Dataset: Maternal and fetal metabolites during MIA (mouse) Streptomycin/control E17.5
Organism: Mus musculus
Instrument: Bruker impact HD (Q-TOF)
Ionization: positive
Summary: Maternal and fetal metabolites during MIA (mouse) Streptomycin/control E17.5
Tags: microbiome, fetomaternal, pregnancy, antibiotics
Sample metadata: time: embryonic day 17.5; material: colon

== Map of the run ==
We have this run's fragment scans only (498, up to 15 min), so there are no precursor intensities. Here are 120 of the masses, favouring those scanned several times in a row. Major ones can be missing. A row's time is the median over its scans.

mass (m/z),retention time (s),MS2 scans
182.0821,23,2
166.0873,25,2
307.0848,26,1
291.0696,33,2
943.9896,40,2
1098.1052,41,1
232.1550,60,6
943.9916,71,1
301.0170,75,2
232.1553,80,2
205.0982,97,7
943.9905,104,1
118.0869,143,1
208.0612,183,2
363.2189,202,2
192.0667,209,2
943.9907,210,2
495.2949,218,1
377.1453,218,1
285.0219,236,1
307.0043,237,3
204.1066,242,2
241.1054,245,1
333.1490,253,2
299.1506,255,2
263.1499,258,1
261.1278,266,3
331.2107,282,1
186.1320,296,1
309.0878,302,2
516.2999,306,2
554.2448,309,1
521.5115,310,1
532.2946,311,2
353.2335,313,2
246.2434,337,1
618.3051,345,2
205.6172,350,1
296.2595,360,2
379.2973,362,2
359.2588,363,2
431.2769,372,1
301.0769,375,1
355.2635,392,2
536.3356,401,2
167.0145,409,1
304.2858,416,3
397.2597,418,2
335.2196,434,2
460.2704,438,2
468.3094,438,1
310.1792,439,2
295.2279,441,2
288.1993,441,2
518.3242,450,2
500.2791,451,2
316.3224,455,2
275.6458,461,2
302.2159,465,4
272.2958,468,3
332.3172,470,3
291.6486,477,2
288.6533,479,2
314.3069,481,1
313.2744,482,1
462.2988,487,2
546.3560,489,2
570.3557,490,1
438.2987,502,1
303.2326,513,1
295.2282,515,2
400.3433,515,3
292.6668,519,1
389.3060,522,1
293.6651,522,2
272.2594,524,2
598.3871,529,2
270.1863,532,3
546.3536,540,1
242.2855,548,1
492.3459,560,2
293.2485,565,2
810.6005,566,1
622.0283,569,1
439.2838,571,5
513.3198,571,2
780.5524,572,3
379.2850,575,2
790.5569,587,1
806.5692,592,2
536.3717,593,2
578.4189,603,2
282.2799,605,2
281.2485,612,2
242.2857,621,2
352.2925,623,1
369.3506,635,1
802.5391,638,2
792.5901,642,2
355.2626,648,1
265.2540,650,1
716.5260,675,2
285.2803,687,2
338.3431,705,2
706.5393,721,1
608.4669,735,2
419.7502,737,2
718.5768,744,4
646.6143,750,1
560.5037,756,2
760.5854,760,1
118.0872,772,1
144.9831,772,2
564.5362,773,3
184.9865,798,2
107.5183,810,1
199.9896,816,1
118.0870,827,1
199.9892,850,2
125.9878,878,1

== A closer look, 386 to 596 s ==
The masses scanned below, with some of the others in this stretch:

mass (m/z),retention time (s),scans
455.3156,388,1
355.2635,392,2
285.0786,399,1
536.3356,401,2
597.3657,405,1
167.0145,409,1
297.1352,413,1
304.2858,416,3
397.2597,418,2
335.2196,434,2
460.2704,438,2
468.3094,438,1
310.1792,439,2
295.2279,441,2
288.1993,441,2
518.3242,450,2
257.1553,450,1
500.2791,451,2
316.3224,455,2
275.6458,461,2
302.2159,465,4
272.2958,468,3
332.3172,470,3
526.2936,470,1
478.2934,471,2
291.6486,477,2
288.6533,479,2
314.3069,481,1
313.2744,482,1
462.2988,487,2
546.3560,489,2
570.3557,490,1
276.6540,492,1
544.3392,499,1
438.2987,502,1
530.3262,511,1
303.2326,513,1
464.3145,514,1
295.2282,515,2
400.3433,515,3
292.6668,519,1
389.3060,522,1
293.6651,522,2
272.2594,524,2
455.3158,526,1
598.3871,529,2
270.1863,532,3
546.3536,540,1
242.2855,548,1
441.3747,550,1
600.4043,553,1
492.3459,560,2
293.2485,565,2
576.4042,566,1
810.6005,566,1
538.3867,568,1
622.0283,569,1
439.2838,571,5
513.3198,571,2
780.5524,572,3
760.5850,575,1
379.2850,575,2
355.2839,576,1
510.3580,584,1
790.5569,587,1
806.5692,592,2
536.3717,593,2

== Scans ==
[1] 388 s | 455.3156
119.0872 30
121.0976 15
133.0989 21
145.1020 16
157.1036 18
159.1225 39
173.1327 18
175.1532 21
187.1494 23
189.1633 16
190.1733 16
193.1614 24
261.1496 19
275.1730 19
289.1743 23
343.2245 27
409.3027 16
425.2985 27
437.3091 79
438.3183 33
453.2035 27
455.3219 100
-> Ion formula probably C29H43O4+.

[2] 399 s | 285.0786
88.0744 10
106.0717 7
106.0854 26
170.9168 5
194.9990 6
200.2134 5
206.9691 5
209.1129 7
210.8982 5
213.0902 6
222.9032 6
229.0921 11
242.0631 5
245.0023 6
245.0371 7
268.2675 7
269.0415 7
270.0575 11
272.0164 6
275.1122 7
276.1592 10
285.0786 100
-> Ion formula probably C16H13O5+. A better scan would help confirm this.

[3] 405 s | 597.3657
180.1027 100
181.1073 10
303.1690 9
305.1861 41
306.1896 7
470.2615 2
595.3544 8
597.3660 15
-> [M+H]+ of C33H48N4O6, probably Stercobilinogen, CCC1C(=O)NC(Cc2[nH]c(Cc3[nH]c(CC4NC(=O)C(C)C4CC)c(C)c3CCC(=O)O)c(CCC(=O)O)c2C)C1C. (p = 0.72). Class: Tetrapyrroles and derivatives.
Peak formulas, by exact mass: 597.3660 precursor | 305.1861 C17H25N2O3+ | 303.1690 C12H23N4O5+ | 180.1027 C10H14NO2+
Ranked candidates for C33H48N4O6 [M+H]+: Stercobilinogen, CCC1C(=O)NC(Cc2[nH]c(Cc3[nH]c(CC4NC(=O)C(C)C4CC)c(C)c3CCC(=O)O)c(CCC(=O)O)c2C)C1C, p=0.72 | none of these, p=0.28

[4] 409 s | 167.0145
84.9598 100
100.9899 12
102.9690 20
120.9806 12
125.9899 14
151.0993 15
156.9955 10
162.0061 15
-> Likely manganese adduct ion: MnC6H10NO+. (p = 0.63)

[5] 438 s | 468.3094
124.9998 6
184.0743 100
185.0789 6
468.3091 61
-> Composition C22H47NO7P+; not identified further. (p = 1.00). Class: Glycerophospholipids.
Peak formulas, by exact mass: 468.3091 precursor | 184.0743 C5H15NO4P+ | 124.9998 C2H6O4P+

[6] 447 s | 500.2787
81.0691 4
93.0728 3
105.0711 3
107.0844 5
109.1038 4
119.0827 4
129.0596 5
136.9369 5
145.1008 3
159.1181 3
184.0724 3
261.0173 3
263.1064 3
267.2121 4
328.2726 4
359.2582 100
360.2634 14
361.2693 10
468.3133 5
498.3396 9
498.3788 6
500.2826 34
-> LPE 20:5, C25H42NO7P, [M+H]+; lysophosphatidylethanolamine by its class-specific fragments.
Peak formulas, by exact mass: 500.2826 precursor | 359.2582 C23H35O3+ (C2H8NO4P lost) | 267.2121 C20H27+

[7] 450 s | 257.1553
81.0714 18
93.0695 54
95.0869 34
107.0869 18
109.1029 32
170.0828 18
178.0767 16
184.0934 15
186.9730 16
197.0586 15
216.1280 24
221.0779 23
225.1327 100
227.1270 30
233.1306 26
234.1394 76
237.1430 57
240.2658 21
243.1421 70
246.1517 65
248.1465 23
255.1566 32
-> Fragments with one fitting formula: 109.1029 C8H13+, 107.0869 C8H11+, 95.0869 C7H11+, 81.0714 C6H9+. Formula: undetermined. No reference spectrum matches.

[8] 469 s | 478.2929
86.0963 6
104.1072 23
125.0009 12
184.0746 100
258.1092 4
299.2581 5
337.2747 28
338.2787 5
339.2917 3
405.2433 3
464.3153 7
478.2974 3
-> Composition C23H45NO7P+; not identified further. (p = 1.00). Class: Glycerophospholipids.
Peak formulas, by exact mass: 478.2974 precursor | 337.2747 C21H37O3+ (C2H8NO4P lost) | 299.2581 C18H35O3+ (C5H10NO4P lost) | 184.0746 C5H15NO4P+ | 125.0009 C2H6O4P+ | 104.1072 C5H14NO+ | 86.0963 C5H12N+

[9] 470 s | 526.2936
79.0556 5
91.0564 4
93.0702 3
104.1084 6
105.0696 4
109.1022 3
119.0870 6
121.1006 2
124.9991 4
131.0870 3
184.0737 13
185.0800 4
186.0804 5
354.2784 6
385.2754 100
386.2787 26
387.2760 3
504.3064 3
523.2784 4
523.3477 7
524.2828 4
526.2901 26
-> Composition C27H45NO7P+; not identified further. (p = 0.99). Class: Glycerophospholipids.
Peak formulas, by exact mass: 385.2754 C25H37O3+ (C2H8NO4P lost) | 184.0737 C5H15NO4P+ | 119.0870 C9H11+ | 105.0696 C8H9+ | 104.1084 C5H14NO+ | 79.0556 C6H7+

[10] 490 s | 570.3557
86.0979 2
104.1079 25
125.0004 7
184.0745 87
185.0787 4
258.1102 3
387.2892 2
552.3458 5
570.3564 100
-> LPC 22:5, C30H52NO7P, [M+H]+; lysophosphatidylcholine by its class-specific fragments. Double-bond position and branching are not determined.
Peak formulas, by exact mass: 570.3564 precursor | 552.3458 C30H51NO6P+ (H2O lost) | 184.0745 C5H15NO4P+ | 125.0004 C2H6O4P+ | 104.1079 C5H14NO+

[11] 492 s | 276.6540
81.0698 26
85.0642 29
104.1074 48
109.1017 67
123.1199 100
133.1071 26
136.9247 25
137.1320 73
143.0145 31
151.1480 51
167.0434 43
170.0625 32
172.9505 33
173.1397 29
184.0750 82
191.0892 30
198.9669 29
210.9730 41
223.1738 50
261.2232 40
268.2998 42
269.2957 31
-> Formula: undetermined. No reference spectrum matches.

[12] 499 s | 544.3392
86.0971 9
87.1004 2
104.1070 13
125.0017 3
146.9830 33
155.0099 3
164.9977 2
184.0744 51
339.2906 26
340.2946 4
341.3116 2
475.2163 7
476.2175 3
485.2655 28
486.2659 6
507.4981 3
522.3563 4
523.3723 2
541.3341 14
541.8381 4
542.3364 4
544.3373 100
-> Composition C26H52NNaO7P+; not identified further. (p = 0.95). Class: Glycerophospholipids.
Peak formulas, by exact mass: 544.3373 precursor | 485.2655 C23H43NaO7P+ (C3H9N lost) | 146.9830 C2H5NaO4P+ | 104.1070 C5H14NO+ | 86.0971 C5H12N+

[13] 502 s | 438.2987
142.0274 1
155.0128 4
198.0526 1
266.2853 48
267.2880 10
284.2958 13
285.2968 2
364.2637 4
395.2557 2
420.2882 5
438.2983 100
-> [M+H]+ of C21H44NO6P. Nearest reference: LPE O-16:1; the fit is partial. Double-bond position and branching are not determined. (ether lysophosphatidylethanolamine).
Peak formulas, by exact mass: 438.2983 precursor | 420.2882 C21H43NO5P+ (H2O lost) | 284.2958 C18H38NO+ (C3H7O5P lost) | 266.2853 C18H36N+ (C3H9O6P lost) | 198.0526 C5H13NO5P+ | 142.0274 C2H9NO4P+

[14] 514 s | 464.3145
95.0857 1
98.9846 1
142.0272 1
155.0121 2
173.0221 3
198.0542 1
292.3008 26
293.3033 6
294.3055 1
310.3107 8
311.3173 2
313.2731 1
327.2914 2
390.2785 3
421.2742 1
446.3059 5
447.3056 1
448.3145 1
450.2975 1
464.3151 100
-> LPE O-18:2, C23H46NO6P, [M+H]+ (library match). Double-bond position and branching are not determined. (ether lysophosphatidylethanolamine).
Peak formulas, by exact mass: 464.3151 precursor | 446.3059 C23H45NO5P+ (H2O lost) | 390.2785 C20H41NO4P+ (C3H6O2 lost) | 310.3107 C20H40NO+ (C3H7O5P lost) | 292.3008 C20H38N+ (C3H9O6P lost) | 198.0542 C5H13NO5P+ | 173.0221 C3H10O6P+ | 155.0121 C3H8O5P+

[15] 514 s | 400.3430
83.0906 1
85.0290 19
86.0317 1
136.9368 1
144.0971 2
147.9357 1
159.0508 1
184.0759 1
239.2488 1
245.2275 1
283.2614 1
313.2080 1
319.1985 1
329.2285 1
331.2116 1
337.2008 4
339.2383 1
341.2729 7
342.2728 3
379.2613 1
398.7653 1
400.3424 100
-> Composition C23H46NO4+; not identified further. (p = 1.00). Class: Fatty Acyls.
Peak formulas, by exact mass: 400.3424 precursor | 341.2729 C20H37O4+ (C3H9N lost) | 85.0290 C4H5O2+

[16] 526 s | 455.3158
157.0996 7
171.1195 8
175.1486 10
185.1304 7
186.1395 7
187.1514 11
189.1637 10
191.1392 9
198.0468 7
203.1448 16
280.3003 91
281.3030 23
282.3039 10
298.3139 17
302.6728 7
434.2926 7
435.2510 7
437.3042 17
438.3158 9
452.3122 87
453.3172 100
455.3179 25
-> Ion formula probably C29H43O4+. Much of the strong signal is not assigned to this ion.

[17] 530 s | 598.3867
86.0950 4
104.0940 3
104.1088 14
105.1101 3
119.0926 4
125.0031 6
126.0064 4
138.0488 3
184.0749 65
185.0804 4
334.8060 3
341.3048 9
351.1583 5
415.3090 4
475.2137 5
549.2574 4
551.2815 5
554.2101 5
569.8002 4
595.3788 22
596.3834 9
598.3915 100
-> Level 3: LPC 24:5 | C32H56NO7P | [M+H]+.
Peak formulas, by exact mass: 598.3915 precursor | 351.1583 C15H28O7P+ | 341.3048 C21H41O3+ | 184.0749 C5H15NO4P+

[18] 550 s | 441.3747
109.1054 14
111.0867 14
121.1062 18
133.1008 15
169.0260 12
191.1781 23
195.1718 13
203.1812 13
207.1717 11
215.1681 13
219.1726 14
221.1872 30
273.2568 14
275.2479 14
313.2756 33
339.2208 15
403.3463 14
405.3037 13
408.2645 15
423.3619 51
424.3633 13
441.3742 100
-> Ion formula probably C30H49O2+.

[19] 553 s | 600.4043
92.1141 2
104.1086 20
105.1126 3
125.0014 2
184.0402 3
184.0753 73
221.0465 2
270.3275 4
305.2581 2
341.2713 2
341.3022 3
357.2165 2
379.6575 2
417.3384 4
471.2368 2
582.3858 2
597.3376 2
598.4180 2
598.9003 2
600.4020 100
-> lysophosphatidylcholine; LPC 24:4; C32H58NO7P; [M+H]+. Double-bond position and branching are not determined.
Peak formulas, by exact mass: 600.4020 precursor | 417.3384 C27H45O3+ (C5H14NO4P lost) | 184.0753 C5H15NO4P+ | 104.1086 C5H14NO+

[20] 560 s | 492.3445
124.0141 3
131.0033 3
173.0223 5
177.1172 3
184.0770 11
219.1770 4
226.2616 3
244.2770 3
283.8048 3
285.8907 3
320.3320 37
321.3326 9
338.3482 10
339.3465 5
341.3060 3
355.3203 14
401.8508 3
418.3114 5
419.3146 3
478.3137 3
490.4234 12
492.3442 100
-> Ion formula probably C25H51NO6P+. (p = 0.55).
Peak formulas, by exact mass: 492.3442 precursor | 418.3114 C22H45NO4P+ (C3H6O2 lost) | 341.3060 C21H41O3+ (C4H10NO3P lost) | 320.3320 C22H42N+ (C3H9O6P lost) | 219.1770 C15H23O+ | 184.0770 C12H10NO+ | 173.0223 C3H10O6P+

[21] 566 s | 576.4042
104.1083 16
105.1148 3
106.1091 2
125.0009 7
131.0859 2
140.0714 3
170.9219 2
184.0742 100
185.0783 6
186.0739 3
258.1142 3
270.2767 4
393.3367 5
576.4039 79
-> lysophosphatidylcholine; LPC 22:2; C30H58NO7P; [M+H]+.
Peak formulas, by exact mass: 576.4039 precursor | 393.3367 C25H45O3+ (C5H14NO4P lost) | 184.0742 C5H15NO4P+ | 125.0009 C2H6O4P+ | 104.1083 C5H14NO+

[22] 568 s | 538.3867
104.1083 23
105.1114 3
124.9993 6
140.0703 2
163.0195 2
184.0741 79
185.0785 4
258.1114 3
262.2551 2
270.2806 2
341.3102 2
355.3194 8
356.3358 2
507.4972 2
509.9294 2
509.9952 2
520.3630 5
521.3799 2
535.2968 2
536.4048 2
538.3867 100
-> Level 3: LPC 19:0 | C27H56NO7P | [M+H]+. The spectrum gives chain length, not branching or attachment site.
Peak formulas, by exact mass: 538.3867 precursor | 258.1114 C8H21NO6P+ | 184.0741 C5H15NO4P+ | 104.1083 C5H14NO+

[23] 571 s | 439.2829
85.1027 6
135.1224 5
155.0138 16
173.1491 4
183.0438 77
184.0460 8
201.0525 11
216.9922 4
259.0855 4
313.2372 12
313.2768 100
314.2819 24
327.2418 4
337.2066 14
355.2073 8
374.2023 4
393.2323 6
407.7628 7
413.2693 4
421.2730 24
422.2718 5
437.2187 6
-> [M+H]+ of C21H43O7P; a weak lead is CCCCCCCCCCCCCCCC(=O)OCC(O)COP(=O)(O)OCC or something close to it. (p = 0.56). Class: Glycerophospholipids.
Peak formulas, by exact mass: 421.2730 C21H42O6P+ (H2O lost) | 355.2073 C19H32O4P+ | 313.2768 C19H37O3+ (C2H7O4P lost) | 313.2372 C18H33O4+ | 201.0525 C5H14O6P+ | 183.0438 C5H12O5P+ | 85.1027 C6H13+

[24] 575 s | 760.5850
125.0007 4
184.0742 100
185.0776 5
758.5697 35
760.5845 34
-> Likely formula C42H82NO8P ([M+H]+, ion C42H83NO8P+). (p = 0.96). Class: Glycerophospholipids.
Peak formulas, by exact mass: 760.5845 precursor | 184.0742 C5H15NO4P+

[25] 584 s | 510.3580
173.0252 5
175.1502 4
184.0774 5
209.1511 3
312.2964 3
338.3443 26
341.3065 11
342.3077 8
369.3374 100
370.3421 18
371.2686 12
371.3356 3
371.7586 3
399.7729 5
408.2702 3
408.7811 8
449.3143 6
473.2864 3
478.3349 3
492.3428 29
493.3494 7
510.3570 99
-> Fragments are those of a lysophosphatidylethanolamine. Mass fits LPE 20:0, C25H52NO7P, as [M+H]+. Branching and the place of the chain on the backbone are not determined.
Peak formulas, by exact mass: 510.3570 precursor | 369.3374 C23H45O3+ (C2H8NO4P lost) | 341.3065 C21H41O3+ (C4H12NO4P lost) | 338.3443 C22H44NO+ (C3H9O6P lost) | 184.0774 C12H10NO+

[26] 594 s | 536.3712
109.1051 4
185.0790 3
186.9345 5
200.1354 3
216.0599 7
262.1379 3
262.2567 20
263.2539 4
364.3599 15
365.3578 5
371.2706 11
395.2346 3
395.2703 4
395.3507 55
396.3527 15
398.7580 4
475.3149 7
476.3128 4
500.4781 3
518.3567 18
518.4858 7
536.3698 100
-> [M+H]+ of LPE 22:1, C27H54NO7P (rule-based lipid annotation). The chain is known only by its carbons and double bonds.
Peak formulas, by exact mass: 536.3698 precursor | 364.3599 C24H46NO+ (C3H9O6P lost)

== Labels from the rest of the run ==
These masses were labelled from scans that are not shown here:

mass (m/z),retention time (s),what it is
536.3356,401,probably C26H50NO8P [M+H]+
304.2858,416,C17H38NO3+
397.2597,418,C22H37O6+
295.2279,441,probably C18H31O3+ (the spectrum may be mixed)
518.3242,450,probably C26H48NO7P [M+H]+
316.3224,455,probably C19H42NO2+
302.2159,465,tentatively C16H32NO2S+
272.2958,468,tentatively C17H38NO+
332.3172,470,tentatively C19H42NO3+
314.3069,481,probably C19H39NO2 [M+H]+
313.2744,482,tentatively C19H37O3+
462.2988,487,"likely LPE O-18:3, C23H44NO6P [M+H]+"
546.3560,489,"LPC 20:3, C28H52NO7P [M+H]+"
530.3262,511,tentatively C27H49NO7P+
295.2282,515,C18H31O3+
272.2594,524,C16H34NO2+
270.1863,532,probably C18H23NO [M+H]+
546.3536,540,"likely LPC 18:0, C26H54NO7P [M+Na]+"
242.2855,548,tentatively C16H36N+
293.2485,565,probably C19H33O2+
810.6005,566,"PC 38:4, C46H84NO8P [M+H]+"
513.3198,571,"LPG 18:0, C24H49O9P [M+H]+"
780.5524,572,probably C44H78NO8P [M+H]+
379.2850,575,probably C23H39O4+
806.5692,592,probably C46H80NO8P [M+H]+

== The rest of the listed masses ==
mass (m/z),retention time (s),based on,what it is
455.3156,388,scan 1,tentatively C29H43O4+
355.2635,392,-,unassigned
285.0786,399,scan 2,tentatively C16H13O5+
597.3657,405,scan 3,"likely Stercobilinogen, C33H48N4O6 [M+H]+"
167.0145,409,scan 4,probably a manganese adduct ion
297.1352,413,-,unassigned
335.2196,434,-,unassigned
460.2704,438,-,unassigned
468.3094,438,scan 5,C22H47NO7P+
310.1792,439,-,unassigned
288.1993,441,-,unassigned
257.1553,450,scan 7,unassigned
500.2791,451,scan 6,"LPE 20:5, C25H42NO7P [M+H]+"
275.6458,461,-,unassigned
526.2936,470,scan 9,C27H45NO7P+
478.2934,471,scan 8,C23H45NO7P+
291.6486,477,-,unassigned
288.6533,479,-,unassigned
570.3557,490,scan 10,"LPC 22:5, C30H52NO7P [M+H]+"
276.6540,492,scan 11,unassigned
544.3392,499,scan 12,C26H52NNaO7P+
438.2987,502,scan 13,"tentatively LPE O-16:1 or an isomer, C21H44NO6P [M+H]+"
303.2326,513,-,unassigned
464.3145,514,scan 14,"putatively LPE O-18:2, C23H46NO6P [M+H]+"
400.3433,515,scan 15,C23H46NO4+
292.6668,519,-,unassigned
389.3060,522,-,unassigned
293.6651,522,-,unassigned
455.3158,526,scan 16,tentatively C29H43O4+ (the spectrum may be mixed)
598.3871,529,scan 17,"LPC 24:5, C32H56NO7P [M+H]+"
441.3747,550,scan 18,tentatively C30H49O2+
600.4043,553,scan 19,"LPC 24:4, C32H58NO7P [M+H]+"
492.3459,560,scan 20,tentatively C25H51NO6P+
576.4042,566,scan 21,"LPC 22:2, C30H58NO7P [M+H]+"
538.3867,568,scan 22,"LPC 19:0, C27H56NO7P [M+H]+"
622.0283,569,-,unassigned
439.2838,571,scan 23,"tentatively CCCCCCCCCCCCCCCC(=O)OCC(O)COP(=O)(O)OCC or an isomer, C21H43O7P [M+H]+"
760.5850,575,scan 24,probably C42H82NO8P [M+H]+
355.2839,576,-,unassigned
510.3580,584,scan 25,"LPE 20:0, C25H52NO7P [M+H]+"
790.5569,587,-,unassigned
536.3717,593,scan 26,"LPE 22:1, C27H54NO7P [M+H]+"